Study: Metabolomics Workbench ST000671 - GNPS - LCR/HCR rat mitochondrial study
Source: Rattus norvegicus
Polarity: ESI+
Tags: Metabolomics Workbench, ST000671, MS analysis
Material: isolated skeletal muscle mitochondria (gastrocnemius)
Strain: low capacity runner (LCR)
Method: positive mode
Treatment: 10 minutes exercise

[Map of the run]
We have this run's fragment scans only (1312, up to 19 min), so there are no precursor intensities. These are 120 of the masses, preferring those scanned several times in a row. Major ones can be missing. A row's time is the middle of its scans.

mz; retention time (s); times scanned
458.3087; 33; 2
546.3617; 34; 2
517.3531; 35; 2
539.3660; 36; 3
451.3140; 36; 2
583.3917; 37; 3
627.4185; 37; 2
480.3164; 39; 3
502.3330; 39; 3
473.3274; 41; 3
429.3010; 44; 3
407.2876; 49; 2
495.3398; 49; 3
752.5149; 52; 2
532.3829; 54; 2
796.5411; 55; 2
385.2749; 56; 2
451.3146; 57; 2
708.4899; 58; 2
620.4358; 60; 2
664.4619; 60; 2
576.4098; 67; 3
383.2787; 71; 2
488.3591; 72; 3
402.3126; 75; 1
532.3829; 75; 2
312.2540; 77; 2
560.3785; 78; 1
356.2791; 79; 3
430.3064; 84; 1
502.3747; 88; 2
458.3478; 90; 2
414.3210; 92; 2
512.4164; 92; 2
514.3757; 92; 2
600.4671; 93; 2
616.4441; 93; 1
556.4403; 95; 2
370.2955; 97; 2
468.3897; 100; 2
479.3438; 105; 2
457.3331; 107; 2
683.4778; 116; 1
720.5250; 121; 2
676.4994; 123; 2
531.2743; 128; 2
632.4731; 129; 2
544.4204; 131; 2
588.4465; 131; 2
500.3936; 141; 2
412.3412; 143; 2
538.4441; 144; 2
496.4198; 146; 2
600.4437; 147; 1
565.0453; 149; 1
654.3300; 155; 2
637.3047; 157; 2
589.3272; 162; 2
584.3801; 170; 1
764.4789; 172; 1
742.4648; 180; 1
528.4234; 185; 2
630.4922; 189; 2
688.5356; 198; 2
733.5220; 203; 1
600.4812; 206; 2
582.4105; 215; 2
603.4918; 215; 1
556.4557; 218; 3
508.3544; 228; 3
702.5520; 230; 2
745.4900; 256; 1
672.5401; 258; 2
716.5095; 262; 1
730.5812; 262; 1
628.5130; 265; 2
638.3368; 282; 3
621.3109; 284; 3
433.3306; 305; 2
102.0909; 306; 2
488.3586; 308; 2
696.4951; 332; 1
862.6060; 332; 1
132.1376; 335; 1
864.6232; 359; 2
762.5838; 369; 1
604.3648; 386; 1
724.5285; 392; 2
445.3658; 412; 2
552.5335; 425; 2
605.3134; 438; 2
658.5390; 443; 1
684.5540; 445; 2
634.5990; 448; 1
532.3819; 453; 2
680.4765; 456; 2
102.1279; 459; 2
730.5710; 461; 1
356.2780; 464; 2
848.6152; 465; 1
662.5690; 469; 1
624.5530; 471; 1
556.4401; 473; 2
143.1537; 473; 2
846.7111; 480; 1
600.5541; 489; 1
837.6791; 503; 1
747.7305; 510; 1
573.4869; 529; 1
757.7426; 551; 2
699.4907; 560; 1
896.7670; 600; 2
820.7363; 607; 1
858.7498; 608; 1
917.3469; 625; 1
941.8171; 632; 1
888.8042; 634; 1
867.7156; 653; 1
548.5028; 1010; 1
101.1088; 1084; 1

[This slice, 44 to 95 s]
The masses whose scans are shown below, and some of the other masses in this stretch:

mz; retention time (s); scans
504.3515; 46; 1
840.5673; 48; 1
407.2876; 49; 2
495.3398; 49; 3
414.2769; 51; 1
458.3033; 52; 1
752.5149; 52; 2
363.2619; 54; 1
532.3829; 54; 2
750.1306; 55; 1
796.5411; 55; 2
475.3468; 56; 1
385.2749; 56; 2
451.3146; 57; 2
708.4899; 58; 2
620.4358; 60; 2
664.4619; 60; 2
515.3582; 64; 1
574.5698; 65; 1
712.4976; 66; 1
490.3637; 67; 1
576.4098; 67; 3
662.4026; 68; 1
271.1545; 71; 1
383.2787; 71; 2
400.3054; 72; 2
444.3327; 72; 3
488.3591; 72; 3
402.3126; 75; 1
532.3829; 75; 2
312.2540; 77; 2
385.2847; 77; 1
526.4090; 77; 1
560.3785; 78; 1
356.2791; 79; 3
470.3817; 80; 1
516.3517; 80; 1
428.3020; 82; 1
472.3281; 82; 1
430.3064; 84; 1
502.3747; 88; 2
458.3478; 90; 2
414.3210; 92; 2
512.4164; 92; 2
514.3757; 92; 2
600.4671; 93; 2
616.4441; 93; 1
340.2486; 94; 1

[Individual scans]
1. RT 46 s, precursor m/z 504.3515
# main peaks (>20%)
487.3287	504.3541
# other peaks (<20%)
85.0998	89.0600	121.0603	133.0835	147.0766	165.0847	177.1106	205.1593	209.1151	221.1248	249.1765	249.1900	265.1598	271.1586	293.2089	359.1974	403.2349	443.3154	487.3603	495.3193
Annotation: Ion formula probably C26H50NO8+. This spectrum alone may not be enough to confirm it. (p = 0.56).
Peaks:
m/z 89.0600 C4H9O2+
m/z 205.1593 C14H21O+
m/z 403.2349 C20H35O8+ (loss of C6H15N)
m/z 487.3287 C26H47O8+ (loss of NH3)
m/z 504.3541 C26H50NO8+ precursor

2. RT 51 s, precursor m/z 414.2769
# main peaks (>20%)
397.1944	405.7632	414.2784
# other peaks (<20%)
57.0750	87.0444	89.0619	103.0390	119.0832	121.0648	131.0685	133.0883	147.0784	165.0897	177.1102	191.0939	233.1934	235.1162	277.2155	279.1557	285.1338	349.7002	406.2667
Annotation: Small ions: 103.0390 C4H7O3+, 87.0444 C4H7O2+.

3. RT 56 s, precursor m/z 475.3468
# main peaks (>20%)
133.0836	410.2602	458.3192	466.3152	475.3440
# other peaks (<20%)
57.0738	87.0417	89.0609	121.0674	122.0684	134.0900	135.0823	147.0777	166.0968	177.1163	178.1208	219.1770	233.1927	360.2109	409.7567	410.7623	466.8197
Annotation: Mass differences fit NH3 to 458.3192. Small ions: 89.0609 C4H9O2+. Possible markers: 89.0609 (polyethylene glycol unit).

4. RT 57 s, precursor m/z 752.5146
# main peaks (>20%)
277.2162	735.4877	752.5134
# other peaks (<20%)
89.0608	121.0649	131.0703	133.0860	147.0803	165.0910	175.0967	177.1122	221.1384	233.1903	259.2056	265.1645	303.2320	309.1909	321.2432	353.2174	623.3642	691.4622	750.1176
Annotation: Likely formula C38H70O13 ([M+NH4]+, ion C38H74NO13+). (p = 0.96).
Ranked candidates for C38H70O13 [M+NH4]+:
CC(C)(C)CC(C)(C)c1ccc(OCCOCCOCCOCCOCCOCCOCCOCCOCCOCCOCCOCCO)cc1, p=48%
CCCCCCCCc1ccc(OCCOCCOCCOCCOCCOCCOCCOCCOCCOCCOCCOCCO)cc1, p=7%
none of these, p=45%
Peaks:
m/z 89.0608 C4H9O2+
m/z 131.0703 C6H11O3+
m/z 133.0860 C6H13O3+
m/z 147.0803 C10H11O+
m/z 165.0910 C10H13O2+
m/z 175.0967 C8H15O4+
m/z 177.1122 C8H17O4+
m/z 221.1384 C10H21O5+
m/z 233.1903 C16H25O+
m/z 259.2056 C18H27O+
m/z 265.1645 C12H25O6+
m/z 277.2162 C18H29O2+
m/z 303.2320 C20H31O2+
m/z 309.1909 C14H29O7+
m/z 321.2432 C20H33O3+
m/z 623.3642 C30H55O13+ (loss of C8H19N)
m/z 691.4622 C36H67O12+ (loss of C2H7NO)
m/z 735.4877 C38H71O13+ (loss of NH3)
m/z 752.5134 C38H74NO13+ precursor

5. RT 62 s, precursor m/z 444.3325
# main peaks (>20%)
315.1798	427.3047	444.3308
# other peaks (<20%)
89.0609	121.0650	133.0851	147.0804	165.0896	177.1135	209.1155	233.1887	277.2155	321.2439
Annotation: Likely formula C24H42O6 ([M+NH4]+, ion C24H46NO6+). (p = 0.98). Likely class: Benzene and substituted derivatives.
Ranked candidates for C24H42O6 [M+NH4]+:
CC(C)(C)CC(C)(C)c1ccc(OCCOCCOCCOCCOCCO)cc1, p=54%
CCCCCC(C)(C)c1ccc(OCCOCCOCCOCCOCCO)cc1, p=5%
none of these, p=41%
Peaks:
m/z 121.0650 C8H9O+
m/z 233.1887 C16H25O+
m/z 315.1798 C16H27O6+ (loss of C8H19N)
m/z 427.3047 C24H43O6+ (loss of NH3)
m/z 444.3308 C24H46NO6+ precursor

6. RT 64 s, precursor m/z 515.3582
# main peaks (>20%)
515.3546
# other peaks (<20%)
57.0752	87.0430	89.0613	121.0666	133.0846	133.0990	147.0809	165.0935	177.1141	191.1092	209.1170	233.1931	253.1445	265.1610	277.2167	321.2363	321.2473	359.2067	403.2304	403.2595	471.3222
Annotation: Ion formula C28H51O8+; adduct and structure open. Another ion of the same compound would help confirm this. (p = 0.91).
Peaks:
m/z 87.0430 C4H7O2+
m/z 147.0809 C10H11O+
m/z 209.1170 C12H17O3+
m/z 253.1445 C14H21O4+
m/z 277.2167 C18H29O2+
m/z 359.2067 C18H31O7+ (loss of C10H20O)
m/z 403.2304 C20H35O8+ (loss of C8H16)
m/z 515.3546 C28H51O8+ precursor

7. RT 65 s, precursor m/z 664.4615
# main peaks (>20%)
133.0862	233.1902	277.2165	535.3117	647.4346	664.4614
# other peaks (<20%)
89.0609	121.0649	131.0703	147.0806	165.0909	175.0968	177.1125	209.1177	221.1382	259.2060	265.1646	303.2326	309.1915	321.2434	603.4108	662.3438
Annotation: Likely formula C34H62O11 ([M+NH4]+, ion C34H66NO11+). (p = 0.94).
Ranked candidates for C34H62O11 [M+NH4]+:
Oxtoxynol-10, CC(C)(C)CC(C)(C)c1ccc(OCCOCCOCCOCCOCCOCCOCCOCCOCCOCCO)cc1, p=48%
none of these, p=52%
Peaks:
m/z 89.0609 C4H9O2+
m/z 121.0649 C8H9O+
m/z 131.0703 C6H11O3+
m/z 133.0862 C6H13O3+
m/z 147.0806 C10H11O+
m/z 165.0909 C10H13O2+
m/z 175.0968 C8H15O4+
m/z 177.1125 C8H17O4+
m/z 209.1177 C12H17O3+
m/z 221.1382 C10H21O5+
m/z 233.1902 C16H25O+
m/z 259.2060 C18H27O+
m/z 265.1646 C12H25O6+
m/z 277.2165 C18H29O2+
m/z 303.2326 C20H31O2+
m/z 309.1915 C14H29O7+
m/z 321.2434 C20H33O3+
m/z 535.3117 C26H47O11+ (loss of C8H19N)
m/z 603.4108 C32H59O10+ (loss of C2H7NO)
m/z 647.4346 C34H63O11+ (loss of NH3)
m/z 664.4614 C34H66NO11+ precursor

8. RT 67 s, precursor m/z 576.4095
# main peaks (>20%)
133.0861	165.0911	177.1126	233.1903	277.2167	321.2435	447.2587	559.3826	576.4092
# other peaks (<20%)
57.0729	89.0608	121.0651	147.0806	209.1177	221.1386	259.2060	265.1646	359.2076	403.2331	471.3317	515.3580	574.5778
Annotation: Likely formula C30H54O9 ([M+NH4]+, ion C30H58NO9+). (p = 1.00). Likely class: Benzene and substituted derivatives.
Ranked candidates for C30H54O9 [M+NH4]+:
Anapoe-X-114, CC(C)(C)CC(C)(C)c1ccc(OCCOCCOCCOCCOCCOCCOCCOCCO)cc1, p=49%
none of these, p=51%
Peaks:
m/z 89.0608 C4H9O2+
m/z 121.0651 C8H9O+
m/z 133.0861 C6H13O3+
m/z 147.0806 C10H11O+
m/z 165.0911 C10H13O2+
m/z 177.1126 C8H17O4+
m/z 209.1177 C12H17O3+
m/z 221.1386 C10H21O5+
m/z 233.1903 C16H25O+
m/z 259.2060 C18H27O+
m/z 265.1646 C12H25O6+
m/z 277.2167 C18H29O2+
m/z 359.2076 C18H31O7+
m/z 403.2331 C20H35O8+ (loss of C10H23NO)
m/z 447.2587 C22H39O9+ (loss of C8H19N)
m/z 471.3317 C26H47O7+ (loss of C4H11NO2)
m/z 515.3580 C28H51O8+ (loss of C2H7NO)
m/z 559.3826 C30H55O9+ (loss of NH3)
m/z 576.4092 C30H58NO9+ precursor

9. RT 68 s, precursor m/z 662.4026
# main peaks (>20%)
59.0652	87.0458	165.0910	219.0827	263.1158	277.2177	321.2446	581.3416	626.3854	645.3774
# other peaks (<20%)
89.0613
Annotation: Mass differences fit NH3 to 645.3774, 2 H2O to 626.3854. Ranked ion formulas (unconfirmed): C38H57NNaO7+ 0.22; C41H54F2NO4+ 0.09.

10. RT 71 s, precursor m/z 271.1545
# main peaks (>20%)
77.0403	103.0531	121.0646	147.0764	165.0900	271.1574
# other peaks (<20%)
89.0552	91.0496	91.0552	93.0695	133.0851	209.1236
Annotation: Ranked ion formulas (unconfirmed): C14H23O5+ 0.55. The first would be C14H22O5 as [M+H]+. Assuming C14H23O5+: assigned product ions: 165.0900 C10H13O2+, 133.0851 C6H13O3+, 121.0646 C8H9O+, 93.0695 C7H9+, 91.0552 C7H7+.

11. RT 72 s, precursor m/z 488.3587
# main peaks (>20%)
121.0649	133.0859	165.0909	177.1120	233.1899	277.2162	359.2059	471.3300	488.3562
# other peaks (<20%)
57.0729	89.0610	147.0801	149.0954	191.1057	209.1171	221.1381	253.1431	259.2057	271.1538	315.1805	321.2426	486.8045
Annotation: [M+NH4]+ of C26H46O7; a weak lead is CC(C)(C)CC(C)(C)c1ccc(OCCOCCOCCOCCOCCOCCO)cc1 or something close to it. (p = 0.53). Likely class: Benzene and substituted derivatives.
Ranked candidates for C26H46O7 [M+NH4]+:
CC(C)(C)CC(C)(C)c1ccc(OCCOCCOCCOCCOCCOCCO)cc1, p=45%
none of these, p=55%
Peaks:
m/z 121.0649 C8H9O+
m/z 147.0801 C10H11O+
m/z 165.0909 C10H13O2+
m/z 209.1171 C12H17O3+
m/z 233.1899 C16H25O+
m/z 253.1431 C14H21O4+
m/z 271.1538 C14H23O5+
m/z 315.1805 C16H27O6+ (loss of C10H23NO)
m/z 359.2059 C18H31O7+ (loss of C8H19N)
m/z 471.3300 C26H47O7+ (loss of NH3)
m/z 488.3562 C26H50NO7+ precursor

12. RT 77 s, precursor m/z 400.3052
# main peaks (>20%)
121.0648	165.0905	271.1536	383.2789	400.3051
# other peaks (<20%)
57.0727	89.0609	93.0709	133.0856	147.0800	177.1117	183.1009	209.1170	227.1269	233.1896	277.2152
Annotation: [M+NH4]+ of C22H38O5; a weak lead is Triton X-45(n=4), CC(C)(C)CC(C)(C)c1ccc(OCCOCCOCCOCCO)cc1 or something close to it. (p = 0.52).
Ranked candidates for C22H38O5 [M+NH4]+:
Triton X-45(n=4), CC(C)(C)CC(C)(C)c1ccc(OCCOCCOCCOCCO)cc1, p=47%
CCCCCC(C)(C)c1ccc(OCCOCCOCCOCCO)cc1, p=3%
none of these, p=50%
Peaks:
m/z 121.0648 C8H9O+
m/z 147.0800 C10H11O+
m/z 165.0905 C10H13O2+
m/z 209.1170 C12H17O3+
m/z 271.1536 C14H23O5+ (loss of C8H19N)
m/z 383.2789 C22H39O5+ (loss of NH3)
m/z 400.3051 C22H42NO5+ precursor

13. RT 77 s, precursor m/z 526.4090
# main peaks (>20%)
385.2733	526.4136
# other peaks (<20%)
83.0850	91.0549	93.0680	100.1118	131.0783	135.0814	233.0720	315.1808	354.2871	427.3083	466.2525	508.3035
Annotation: Small ions: 100.1118 C6H14N+, 83.0850 C6H11+.

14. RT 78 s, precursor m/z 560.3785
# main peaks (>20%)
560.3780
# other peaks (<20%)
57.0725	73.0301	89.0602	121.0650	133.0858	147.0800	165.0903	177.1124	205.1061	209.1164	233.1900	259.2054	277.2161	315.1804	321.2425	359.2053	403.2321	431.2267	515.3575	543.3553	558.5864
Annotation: Likely formula C29H50O9 ([M+NH4]+, ion C29H54NO9+). (p = 0.86).
Ranked candidates for C29H50O9 [M+NH4]+:
CC(C)(C)CC(C)(C)c1ccc(OCCOCCOCCOCCOCCOCCOCCOC=O)cc1 (in silico), p=12%
none of these, p=88%
Peaks:
m/z 89.0602 C4H9O2+
m/z 121.0650 C8H9O+
m/z 133.0858 C6H13O3+
m/z 147.0800 C10H11O+
m/z 165.0903 C10H13O2+
m/z 177.1124 C8H17O4+
m/z 205.1061 C9H17O5+
m/z 209.1164 C12H17O3+
m/z 233.1900 C16H25O+
m/z 277.2161 C18H29O2+
m/z 315.1804 C16H27O6+
m/z 321.2425 C20H33O3+
m/z 359.2053 C18H31O7+
m/z 403.2321 C20H35O8+ (loss of C9H19NO)
m/z 431.2267 C21H35O9+ (loss of C8H19N)
m/z 515.3575 C28H51O8+ (loss of CH3NO)
m/z 543.3553 C29H51O9+ (loss of NH3)
m/z 560.3780 C29H54NO9+ precursor

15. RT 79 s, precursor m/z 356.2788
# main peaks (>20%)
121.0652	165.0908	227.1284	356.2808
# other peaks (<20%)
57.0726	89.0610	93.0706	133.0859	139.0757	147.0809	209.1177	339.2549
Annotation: Ion formula C20H38NO4+; adduct and structure open. (p = 1.00). Likely class: Benzene and substituted derivatives.
Peaks:
m/z 121.0652 C8H9O+
m/z 165.0908 C10H13O2+
m/z 227.1284 C12H19O4+ (loss of C8H19N)
m/z 339.2549 C20H35O4+ (loss of NH3)
m/z 356.2808 C20H38NO4+ precursor

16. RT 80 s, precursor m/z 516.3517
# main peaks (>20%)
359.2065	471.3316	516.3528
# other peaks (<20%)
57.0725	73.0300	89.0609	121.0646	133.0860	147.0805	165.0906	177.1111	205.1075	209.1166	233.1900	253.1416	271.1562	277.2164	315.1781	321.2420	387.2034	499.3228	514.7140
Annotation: Ion formula probably C27H50NO8+. (p = 0.69).
Ranked candidates for C27H46O8 [M+NH4]+:
CC(C)(C)CC(C)(C)c1ccc(OCCOCCOCCOCCOCCOCCOC=O)cc1 (in silico), p=17%
none of these, p=83%
Peaks:
m/z 121.0646 C8H9O+
m/z 147.0805 C10H11O+
m/z 165.0906 C10H13O2+
m/z 209.1166 C12H17O3+
m/z 233.1900 C16H25O+
m/z 277.2164 C18H29O2+
m/z 321.2420 C20H33O3+ (loss of C7H17NO5)
m/z 359.2065 C18H31O7+ (loss of C9H19NO)
m/z 387.2034 C19H31O8+ (loss of C8H19N)
m/z 471.3316 C26H47O7+ (loss of CH3NO)
m/z 516.3528 C27H50NO8+ precursor

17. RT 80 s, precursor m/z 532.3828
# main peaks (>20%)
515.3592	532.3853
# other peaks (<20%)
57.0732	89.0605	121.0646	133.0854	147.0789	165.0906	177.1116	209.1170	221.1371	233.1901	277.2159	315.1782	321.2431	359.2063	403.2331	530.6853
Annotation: Likely CC(C)(C)CC(C)(C)c1ccc(OCCOCCOCCOCCOCCOCCOCCO)cc1 (C28H50O8, [M+NH4]+). (p = 0.75). Likely class: Benzene and substituted derivatives.
Ranked candidates for C28H50O8 [M+NH4]+:
CC(C)(C)CC(C)(C)c1ccc(OCCOCCOCCOCCOCCOCCOCCO)cc1, p=75%
CCCCCC(C)(C)c1ccc(OCCOCCOCCOCCOCCOCCOCCO)cc1, p=4%
none of these, p=21%
Peaks:
m/z 121.0646 C8H9O+
m/z 165.0906 C10H13O2+
m/z 209.1170 C12H17O3+
m/z 233.1901 C16H25O+ (*CCOc1ccc(C(C)(C)CC(C)(C)C)cc1)
m/z 277.2159 C18H29O2+ (*CCOCCOc1ccc(C(C)(C)CC(C)(C)C)cc1)
m/z 403.2331 C20H35O8+ (*c1ccc(OCCOCCOCCOCCOCCOCCOCCO)cc1)
m/z 515.3592 C28H51O8+ (loss of NH3)
m/z 532.3853 C28H54NO8+ precursor

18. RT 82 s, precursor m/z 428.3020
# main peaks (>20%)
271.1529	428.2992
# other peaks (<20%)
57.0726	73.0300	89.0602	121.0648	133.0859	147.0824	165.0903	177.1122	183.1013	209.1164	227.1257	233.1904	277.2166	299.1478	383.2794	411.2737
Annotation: Likely formula C23H38O6 ([M+NH4]+, ion C23H42NO6+). (p = 0.91).
Ranked candidates for C23H38O6 [M+NH4]+:
CC(C)(C)CC(C)(C)c1ccc(OCCOCCOCCOCCOC=O)cc1 (in silico), p=19%
none of these, p=81%
Peaks:
m/z 121.0648 C8H9O+
m/z 165.0903 C10H13O2+
m/z 209.1164 C12H17O3+
m/z 233.1904 C16H25O+ (loss of C7H17NO5)
m/z 271.1529 C14H23O5+ (loss of C9H19NO)
m/z 277.2166 C18H29O2+ (loss of C5H13NO4)
m/z 299.1478 C15H23O6+ (loss of C8H19N)
m/z 383.2794 C22H39O5+ (loss of CH3NO)
m/z 411.2737 C23H39O6+ (loss of NH3)
m/z 428.2992 C23H42NO6+ precursor

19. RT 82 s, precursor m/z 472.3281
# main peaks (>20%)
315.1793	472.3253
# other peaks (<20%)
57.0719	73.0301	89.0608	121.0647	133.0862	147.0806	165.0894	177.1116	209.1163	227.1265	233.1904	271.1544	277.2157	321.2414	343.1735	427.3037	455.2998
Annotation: Likely formula C25H42O7 ([M+NH4]+, ion C25H46NO7+). (p = 0.90). Likely class: Benzene and substituted derivatives.
Ranked candidates for C25H42O7 [M+NH4]+:
CC(C)(C)CC(C)(C)c1ccc(OCCOCCOCCOCCOCCOC=O)cc1 (in silico), p=19%
CCCCCCCCOCCOCCOCCOCCOCCOc1ccc(C=O)cc1, p=3%
none of these, p=78%
Peaks:
m/z 121.0647 C8H9O+
m/z 209.1163 C12H17O3+
m/z 233.1904 C16H25O+
m/z 277.2157 C18H29O2+ (loss of C7H17NO5)
m/z 315.1793 C16H27O6+ (loss of C9H19NO)
m/z 343.1735 C17H27O7+ (loss of C8H19N)
m/z 427.3037 C24H43O6+ (loss of CH3NO)
m/z 472.3253 C25H46NO7+ precursor

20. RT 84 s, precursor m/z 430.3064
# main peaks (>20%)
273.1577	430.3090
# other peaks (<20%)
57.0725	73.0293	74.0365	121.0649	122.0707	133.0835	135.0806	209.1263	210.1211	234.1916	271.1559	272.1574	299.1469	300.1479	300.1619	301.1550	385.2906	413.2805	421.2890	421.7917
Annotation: Ion formula probably C23H42NO6+. What was isolated is the M+2 isotope of that ion.

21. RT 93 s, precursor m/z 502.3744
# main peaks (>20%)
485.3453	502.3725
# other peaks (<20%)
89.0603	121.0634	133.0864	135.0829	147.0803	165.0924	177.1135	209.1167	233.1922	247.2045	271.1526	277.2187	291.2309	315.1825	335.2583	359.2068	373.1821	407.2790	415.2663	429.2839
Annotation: Likely formula C27H48O7 ([M+NH4]+, ion C27H52NO7+). (p = 0.88).
Ranked candidates for C27H48O7 [M+NH4]+:
CCCCCCC(C)(C)c1ccc(OCCOCCOCCOCCOCCOCCO)cc1, p=13%
CCCCCCCCCc1ccc(OCCOCCOCCOCCOCCOCCO)cc1, p=12%
none of these, p=75%
Peaks:
m/z 209.1167 C12H17O3+
m/z 247.2045 C17H27O+
m/z 315.1825 C16H27O6+ (loss of C11H25NO)
m/z 359.2068 C18H31O7+ (loss of C9H21N)
m/z 407.2790 C24H39O5+
m/z 415.2663 C22H39O7+ (loss of C5H13N)
m/z 429.2839 C23H41O7+ (loss of C4H11N)
m/z 485.3453 C27H49O7+ (loss of NH3)
m/z 502.3725 C27H52NO7+ precursor

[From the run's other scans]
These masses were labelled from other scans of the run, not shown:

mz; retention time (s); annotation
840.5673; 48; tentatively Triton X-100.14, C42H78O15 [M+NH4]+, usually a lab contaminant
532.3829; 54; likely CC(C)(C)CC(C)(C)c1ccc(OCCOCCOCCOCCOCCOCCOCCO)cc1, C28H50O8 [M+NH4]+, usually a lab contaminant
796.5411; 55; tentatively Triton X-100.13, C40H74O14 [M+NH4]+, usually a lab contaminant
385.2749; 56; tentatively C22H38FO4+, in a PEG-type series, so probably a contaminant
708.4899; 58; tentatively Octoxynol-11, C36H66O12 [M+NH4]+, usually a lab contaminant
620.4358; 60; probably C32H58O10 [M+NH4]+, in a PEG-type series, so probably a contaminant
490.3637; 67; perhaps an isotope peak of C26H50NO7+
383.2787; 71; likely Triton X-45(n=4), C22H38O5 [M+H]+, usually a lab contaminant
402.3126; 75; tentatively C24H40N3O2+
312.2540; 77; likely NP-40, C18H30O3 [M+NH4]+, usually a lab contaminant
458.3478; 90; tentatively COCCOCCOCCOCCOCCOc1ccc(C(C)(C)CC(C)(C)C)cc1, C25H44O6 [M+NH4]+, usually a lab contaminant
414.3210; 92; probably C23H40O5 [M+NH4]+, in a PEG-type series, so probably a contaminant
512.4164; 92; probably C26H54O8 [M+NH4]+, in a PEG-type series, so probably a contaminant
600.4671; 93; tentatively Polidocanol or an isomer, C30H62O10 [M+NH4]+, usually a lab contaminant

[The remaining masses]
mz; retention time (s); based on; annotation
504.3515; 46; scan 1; tentatively C26H50NO8+
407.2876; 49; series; probably a PEG-type polymer or detergent, in a series with steps of C2H4O
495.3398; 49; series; probably a PEG-type polymer or detergent, in a series with steps of C2H4O
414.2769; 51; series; probably a PEG-type polymer or detergent, in a series with steps of C2H4O
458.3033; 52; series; probably a PEG-type polymer or detergent, in a series with steps of C2H4O
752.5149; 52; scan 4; probably C38H70O13 [M+NH4]+, in a PEG-type series, so probably a contaminant
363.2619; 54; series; probably a PEG-type polymer or detergent, in a series with steps of C2H4O
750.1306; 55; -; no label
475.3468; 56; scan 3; no label
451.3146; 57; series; probably a PEG-type polymer or detergent, in a series with steps of C2H4O
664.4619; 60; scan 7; probably C34H62O11 [M+NH4]+, in a PEG-type series, so probably a contaminant
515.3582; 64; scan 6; probably C28H51O8+
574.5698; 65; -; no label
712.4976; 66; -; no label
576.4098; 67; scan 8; probably C30H54O9 [M+NH4]+, in a PEG-type series, so probably a contaminant
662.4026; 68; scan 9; no label
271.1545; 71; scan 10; no label
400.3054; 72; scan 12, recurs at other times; tentatively Triton X-45(n=4) or an isomer, C22H38O5 [M+NH4]+, usually a lab contaminant (perhaps background, or a peak's tail)
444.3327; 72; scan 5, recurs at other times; probably C24H42O6 [M+NH4]+ (perhaps background, or a peak's tail)
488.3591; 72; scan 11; tentatively CC(C)(C)CC(C)(C)c1ccc(OCCOCCOCCOCCOCCOCCO)cc1 or an isomer, C26H46O7 [M+NH4]+, usually a lab contaminant
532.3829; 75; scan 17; likely CC(C)(C)CC(C)(C)c1ccc(OCCOCCOCCOCCOCCOCCOCCO)cc1, C28H50O8 [M+NH4]+, usually a lab contaminant
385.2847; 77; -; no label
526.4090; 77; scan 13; no label
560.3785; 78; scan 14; probably C29H50O9 [M+NH4]+
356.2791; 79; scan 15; C20H38NO4+
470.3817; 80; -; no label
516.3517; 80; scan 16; tentatively C27H50NO8+
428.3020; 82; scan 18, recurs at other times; probably C23H38O6 [M+NH4]+ (perhaps background, or a peak's tail)
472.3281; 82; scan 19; probably C25H42O7 [M+NH4]+
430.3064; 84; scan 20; perhaps an isotope peak of C23H42NO6+
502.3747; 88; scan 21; probably C27H48O7 [M+NH4]+, in a PEG-type series, so probably a contaminant
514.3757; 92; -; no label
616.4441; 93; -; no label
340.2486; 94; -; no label